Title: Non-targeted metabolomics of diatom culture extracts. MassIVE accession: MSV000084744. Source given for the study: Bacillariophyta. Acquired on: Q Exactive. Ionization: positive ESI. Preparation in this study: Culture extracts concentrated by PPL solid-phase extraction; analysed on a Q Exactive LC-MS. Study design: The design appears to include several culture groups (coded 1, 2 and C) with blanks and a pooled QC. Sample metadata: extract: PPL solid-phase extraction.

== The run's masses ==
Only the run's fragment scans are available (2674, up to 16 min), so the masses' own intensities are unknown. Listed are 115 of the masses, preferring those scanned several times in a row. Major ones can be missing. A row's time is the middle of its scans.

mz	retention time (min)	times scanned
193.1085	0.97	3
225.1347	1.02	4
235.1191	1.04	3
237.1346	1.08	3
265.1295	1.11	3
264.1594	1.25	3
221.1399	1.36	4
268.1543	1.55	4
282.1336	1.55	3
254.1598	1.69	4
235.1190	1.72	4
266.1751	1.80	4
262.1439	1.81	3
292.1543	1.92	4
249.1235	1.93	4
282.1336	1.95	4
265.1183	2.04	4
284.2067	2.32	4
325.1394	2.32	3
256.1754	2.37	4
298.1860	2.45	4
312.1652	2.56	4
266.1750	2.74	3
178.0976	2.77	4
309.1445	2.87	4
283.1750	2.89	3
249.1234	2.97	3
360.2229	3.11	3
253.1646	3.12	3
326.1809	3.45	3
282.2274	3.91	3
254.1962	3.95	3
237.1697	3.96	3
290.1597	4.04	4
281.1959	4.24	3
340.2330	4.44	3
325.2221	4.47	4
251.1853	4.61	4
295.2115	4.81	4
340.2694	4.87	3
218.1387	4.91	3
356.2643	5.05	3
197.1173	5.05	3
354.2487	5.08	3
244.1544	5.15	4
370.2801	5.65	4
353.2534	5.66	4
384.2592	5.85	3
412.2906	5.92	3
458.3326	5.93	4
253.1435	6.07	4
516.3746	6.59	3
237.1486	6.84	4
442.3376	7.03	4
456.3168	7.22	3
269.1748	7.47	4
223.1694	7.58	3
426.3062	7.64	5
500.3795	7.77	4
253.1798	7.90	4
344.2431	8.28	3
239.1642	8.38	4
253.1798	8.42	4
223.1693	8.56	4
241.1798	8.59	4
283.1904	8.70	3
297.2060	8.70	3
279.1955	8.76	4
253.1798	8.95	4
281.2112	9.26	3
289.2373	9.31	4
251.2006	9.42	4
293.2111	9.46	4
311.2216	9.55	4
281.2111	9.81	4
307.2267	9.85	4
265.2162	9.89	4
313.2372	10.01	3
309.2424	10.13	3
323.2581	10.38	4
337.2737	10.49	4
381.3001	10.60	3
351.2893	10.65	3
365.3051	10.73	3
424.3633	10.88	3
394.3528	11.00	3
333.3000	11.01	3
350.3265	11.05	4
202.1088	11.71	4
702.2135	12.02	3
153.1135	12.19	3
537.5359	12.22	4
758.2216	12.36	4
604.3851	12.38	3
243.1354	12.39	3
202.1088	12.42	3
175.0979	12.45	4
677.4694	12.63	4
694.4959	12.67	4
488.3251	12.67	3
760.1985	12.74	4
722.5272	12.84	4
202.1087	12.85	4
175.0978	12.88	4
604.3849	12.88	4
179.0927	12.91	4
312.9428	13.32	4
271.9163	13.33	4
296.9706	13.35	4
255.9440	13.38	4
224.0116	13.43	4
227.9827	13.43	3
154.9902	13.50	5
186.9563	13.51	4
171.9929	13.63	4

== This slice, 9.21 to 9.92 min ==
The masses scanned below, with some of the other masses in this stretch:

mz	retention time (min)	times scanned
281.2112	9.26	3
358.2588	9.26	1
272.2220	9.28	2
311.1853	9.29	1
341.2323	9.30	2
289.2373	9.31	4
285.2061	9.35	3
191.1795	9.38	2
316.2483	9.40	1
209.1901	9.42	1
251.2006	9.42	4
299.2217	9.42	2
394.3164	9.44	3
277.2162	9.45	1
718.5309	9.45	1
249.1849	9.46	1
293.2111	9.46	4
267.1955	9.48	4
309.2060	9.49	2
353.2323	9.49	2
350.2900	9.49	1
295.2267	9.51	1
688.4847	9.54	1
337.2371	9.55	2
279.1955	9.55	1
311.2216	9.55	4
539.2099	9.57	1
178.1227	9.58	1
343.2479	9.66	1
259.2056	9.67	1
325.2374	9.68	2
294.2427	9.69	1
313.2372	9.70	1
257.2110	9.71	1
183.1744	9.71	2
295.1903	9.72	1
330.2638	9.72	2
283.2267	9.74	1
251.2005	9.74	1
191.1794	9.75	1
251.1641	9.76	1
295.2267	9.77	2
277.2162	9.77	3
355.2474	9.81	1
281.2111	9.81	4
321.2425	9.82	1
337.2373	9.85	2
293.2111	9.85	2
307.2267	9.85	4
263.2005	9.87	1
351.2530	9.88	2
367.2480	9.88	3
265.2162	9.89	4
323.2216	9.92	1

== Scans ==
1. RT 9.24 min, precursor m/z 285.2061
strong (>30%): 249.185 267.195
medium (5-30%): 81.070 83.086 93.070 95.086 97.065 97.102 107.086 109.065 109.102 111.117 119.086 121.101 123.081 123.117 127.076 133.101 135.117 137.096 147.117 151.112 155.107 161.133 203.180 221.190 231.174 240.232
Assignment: Ion formula C16H29O4+; adduct and structure open.

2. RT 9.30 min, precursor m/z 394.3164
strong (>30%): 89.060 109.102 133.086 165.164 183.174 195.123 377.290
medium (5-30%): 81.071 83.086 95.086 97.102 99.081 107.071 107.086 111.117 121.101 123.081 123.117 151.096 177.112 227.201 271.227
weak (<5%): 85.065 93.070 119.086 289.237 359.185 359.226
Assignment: Ion C20H44NO6+, likely [M+NH4]+ of C20H40O6; structure open. Class: Organooxygen compounds.

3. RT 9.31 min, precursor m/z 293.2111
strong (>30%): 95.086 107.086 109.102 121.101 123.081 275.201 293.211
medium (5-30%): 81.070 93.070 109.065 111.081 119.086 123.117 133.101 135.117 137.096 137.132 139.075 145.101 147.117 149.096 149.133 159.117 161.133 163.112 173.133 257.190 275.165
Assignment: Ion formula C18H29O3+; adduct and structure open.

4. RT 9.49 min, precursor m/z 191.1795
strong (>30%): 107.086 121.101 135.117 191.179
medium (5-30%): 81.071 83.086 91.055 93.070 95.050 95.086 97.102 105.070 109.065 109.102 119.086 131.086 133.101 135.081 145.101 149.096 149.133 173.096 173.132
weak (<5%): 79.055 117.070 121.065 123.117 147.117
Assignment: Ion formula C14H23+; adduct and structure open.

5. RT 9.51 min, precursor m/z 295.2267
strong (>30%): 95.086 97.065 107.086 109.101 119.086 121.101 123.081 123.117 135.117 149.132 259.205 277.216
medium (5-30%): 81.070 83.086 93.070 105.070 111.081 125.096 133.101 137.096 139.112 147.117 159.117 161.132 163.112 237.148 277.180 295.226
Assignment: Ion formula C18H31O3+; adduct and structure open.

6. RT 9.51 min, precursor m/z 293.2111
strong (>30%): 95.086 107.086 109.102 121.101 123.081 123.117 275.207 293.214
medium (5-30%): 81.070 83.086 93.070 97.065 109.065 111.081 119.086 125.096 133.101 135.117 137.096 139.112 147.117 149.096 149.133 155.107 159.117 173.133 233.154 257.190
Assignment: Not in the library, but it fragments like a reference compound (CC1=C(CCC(C)CC(=O)O)C2(C)CCCC(C)(C)C2C(=O)C1) offset by -28.0313 = -C2H4. Ion C18H29O3+, neutral C18H28O3. Treat the relationship as a lead only.

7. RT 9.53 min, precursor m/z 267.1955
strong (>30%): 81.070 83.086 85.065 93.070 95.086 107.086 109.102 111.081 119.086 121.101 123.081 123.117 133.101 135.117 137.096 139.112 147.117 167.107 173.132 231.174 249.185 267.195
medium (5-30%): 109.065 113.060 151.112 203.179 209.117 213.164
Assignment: Ion formula C16H27O3+; adduct and structure open.

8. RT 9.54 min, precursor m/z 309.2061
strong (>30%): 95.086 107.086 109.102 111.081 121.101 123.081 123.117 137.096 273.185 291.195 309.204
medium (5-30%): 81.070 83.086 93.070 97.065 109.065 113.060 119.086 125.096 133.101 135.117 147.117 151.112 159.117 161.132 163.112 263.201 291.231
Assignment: Ion formula C18H29O4+; adduct and structure open.

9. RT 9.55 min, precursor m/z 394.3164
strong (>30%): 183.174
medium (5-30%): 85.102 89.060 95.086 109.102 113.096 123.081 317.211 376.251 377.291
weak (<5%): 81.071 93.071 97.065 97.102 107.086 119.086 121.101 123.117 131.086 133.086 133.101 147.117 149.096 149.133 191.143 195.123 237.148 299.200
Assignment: Ion C20H44NO6+, likely [M+NH4]+ of C20H40O6; structure open.

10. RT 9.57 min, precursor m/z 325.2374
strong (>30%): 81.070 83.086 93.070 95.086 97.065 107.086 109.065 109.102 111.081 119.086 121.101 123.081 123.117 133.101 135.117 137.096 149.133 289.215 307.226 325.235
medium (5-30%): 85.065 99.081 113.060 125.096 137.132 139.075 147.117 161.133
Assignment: Ion formula C19H33O4+; adduct and structure open.

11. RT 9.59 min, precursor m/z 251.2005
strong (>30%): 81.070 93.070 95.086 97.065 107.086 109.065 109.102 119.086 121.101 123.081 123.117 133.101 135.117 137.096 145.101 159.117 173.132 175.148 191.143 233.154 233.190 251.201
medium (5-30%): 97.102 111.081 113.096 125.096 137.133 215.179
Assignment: Ion formula C16H27O2+; adduct and structure open.

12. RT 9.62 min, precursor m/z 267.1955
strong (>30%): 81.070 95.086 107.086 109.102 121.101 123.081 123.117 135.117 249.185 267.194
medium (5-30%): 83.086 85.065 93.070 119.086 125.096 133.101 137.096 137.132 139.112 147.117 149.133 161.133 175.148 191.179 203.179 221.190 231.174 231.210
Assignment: Ion C16H27O3+, likely [M+H]+ of C16H26O3; structure open.

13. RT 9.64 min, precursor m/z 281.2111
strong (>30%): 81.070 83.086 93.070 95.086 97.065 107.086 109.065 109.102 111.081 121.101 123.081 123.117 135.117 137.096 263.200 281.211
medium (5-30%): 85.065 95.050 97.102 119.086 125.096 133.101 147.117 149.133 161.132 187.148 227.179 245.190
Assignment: Ion formula C17H29O3+; adduct and structure open.

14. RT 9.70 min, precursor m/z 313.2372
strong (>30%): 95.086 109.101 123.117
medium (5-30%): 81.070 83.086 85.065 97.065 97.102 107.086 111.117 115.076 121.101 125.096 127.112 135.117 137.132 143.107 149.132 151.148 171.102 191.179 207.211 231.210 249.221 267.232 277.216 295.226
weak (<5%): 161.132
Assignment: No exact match. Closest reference: Nephrosteranic acid, CCCCCCCCCCCC1OC(=O)C(C)C1C(=O)O ([M+H]+ 299.2217), shifted by +14.0157 (+CH2). Likely C18H32O4, observed as [M+H]+. The link is tentative.

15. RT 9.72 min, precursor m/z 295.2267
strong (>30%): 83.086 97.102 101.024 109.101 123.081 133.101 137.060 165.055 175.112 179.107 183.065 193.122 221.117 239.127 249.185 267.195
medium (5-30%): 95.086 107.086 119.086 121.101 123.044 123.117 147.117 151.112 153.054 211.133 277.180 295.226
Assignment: Ion formula C18H31O3+; adduct and structure open.

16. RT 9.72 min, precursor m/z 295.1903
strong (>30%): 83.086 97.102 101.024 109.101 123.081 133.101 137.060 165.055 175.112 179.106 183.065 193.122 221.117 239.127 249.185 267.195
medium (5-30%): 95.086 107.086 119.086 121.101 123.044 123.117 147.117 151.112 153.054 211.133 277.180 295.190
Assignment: Ion formula C17H27O4+; adduct and structure open.

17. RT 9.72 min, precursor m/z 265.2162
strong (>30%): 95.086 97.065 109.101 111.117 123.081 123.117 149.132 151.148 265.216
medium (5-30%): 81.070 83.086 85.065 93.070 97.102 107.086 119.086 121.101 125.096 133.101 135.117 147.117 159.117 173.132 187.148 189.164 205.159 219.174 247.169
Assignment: Ion formula C17H29O2+; adduct and structure open.

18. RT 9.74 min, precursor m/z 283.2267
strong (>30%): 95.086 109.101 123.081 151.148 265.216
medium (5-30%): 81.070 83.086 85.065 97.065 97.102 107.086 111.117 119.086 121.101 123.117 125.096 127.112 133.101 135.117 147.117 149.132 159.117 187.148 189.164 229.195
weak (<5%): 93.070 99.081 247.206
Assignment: Ion formula C17H31O3+; adduct and structure open.

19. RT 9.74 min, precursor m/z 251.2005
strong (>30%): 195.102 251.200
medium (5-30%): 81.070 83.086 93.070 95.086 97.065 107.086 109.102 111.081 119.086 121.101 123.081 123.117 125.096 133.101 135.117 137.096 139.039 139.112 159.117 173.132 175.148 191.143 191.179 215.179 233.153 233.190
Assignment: Ion formula C16H27O2+; adduct and structure open.

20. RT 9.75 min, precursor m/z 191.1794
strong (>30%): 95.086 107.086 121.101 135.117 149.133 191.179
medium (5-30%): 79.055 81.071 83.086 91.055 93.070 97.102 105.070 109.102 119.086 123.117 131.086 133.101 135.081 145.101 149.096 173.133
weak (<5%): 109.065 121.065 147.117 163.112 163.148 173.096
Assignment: Ion formula C14H23+; adduct and structure open.

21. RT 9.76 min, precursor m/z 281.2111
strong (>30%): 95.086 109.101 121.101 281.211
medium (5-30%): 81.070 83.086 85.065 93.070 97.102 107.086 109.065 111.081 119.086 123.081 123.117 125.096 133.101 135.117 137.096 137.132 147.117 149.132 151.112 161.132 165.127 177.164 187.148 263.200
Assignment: Ion formula C17H29O3+; adduct and structure open.

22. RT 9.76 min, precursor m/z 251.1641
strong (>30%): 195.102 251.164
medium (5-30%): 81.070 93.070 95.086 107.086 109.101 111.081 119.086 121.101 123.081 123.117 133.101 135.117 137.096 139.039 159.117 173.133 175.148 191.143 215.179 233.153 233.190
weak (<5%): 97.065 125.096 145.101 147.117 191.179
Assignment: Ion formula C15H23O3+; adduct and structure open. This ion alone may not settle the call.

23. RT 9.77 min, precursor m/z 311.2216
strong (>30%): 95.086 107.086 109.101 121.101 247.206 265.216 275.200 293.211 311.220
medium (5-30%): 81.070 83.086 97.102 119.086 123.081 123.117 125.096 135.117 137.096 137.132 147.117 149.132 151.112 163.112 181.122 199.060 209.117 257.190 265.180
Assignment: Ion formula C18H31O4+; adduct and structure open.

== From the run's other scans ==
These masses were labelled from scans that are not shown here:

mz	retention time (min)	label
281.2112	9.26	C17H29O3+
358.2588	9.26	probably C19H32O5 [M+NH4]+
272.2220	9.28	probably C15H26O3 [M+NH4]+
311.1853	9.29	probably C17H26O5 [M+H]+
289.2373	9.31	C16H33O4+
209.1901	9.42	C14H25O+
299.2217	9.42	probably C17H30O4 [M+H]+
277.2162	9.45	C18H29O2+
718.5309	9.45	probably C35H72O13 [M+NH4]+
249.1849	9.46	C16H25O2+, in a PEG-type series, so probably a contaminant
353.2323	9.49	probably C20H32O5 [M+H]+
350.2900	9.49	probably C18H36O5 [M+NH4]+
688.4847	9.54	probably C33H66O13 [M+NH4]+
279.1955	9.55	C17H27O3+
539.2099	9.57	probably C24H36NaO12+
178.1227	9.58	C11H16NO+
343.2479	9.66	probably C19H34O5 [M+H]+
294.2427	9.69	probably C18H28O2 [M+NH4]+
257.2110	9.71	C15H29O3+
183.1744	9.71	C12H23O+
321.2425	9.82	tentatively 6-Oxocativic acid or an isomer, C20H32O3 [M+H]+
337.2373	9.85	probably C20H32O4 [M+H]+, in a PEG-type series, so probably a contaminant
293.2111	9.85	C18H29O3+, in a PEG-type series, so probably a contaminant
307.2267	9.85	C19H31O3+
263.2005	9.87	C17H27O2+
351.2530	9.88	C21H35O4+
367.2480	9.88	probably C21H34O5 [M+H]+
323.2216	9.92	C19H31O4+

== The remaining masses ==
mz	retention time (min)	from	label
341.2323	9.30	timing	probably [M+H]+ of the molecule that gives 358.2588 (C19H32O5)
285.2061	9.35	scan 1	C16H29O4+
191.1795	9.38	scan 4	C14H23+
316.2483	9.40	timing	probably [M+NH4]+ of the molecule that gives 299.2217 (C17H30O4)
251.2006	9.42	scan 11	C16H27O2+
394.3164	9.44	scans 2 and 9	probably C20H40O6 [M+NH4]+
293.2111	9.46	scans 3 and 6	C18H29O3+, in a PEG-type series, so probably a contaminant
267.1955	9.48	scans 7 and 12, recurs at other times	probably C16H26O3 [M+H]+ (perhaps background, or a peak's tail)
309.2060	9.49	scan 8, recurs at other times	C18H29O4+ (perhaps background, or a peak's tail)
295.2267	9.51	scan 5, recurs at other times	C18H31O3+ (perhaps background, or a peak's tail)
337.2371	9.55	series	probably a PEG-type polymer or detergent, one of a series with steps of C2H4O
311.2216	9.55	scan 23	C18H31O4+
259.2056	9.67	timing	probably [M+H-H2O]+ of the molecule that gives 294.2427 (C18H28O2)
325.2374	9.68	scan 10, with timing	probably [M+H-H2O]+ of the molecule that gives 343.2479 (C19H34O5)
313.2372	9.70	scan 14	probably C18H32O4 [M+H]+
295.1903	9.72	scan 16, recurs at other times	C17H27O4+ (perhaps background, or a peak's tail)
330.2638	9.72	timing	probably [M+NH4]+ of the molecule that gives 313.2372 (C18H32O4)
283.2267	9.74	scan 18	C17H31O3+
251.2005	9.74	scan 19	C16H27O2+
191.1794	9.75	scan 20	C14H23+
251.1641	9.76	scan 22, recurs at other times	probably C15H23O3+ (perhaps background, or a peak's tail)
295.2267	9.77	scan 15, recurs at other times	C18H31O3+ (perhaps background, or a peak's tail)
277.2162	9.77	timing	probably [M+H-2H2O]+ of the molecule that gives 313.2372 (C18H32O4)
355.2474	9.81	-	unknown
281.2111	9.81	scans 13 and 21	C17H29O3+
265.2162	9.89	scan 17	C17H29O2+

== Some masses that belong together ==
- At 9.26 min, 2 masses probably come from one molecule, C19H32O5: 358.2588 [M+NH4]+ and 341.2323 [M+H]+.
- At 9.42 min, 2 masses probably come from one molecule, C17H30O4: 299.2217 [M+H]+ and 316.2483 [M+NH4]+.
- At 9.66 min, 2 masses probably come from one molecule, C19H34O5: 343.2479 [M+H]+ and 325.2374 [M+H-H2O]+.
- At 9.69 min, 2 masses probably come from one molecule, C18H28O2: 294.2427 [M+NH4]+ and 259.2056 [M+H-H2O]+.
- At 9.70 min, 3 masses probably come from one molecule, C18H32O4: 313.2372 [M+H]+, 330.2638 [M+NH4]+ and 277.2162 [M+H-2H2O]+.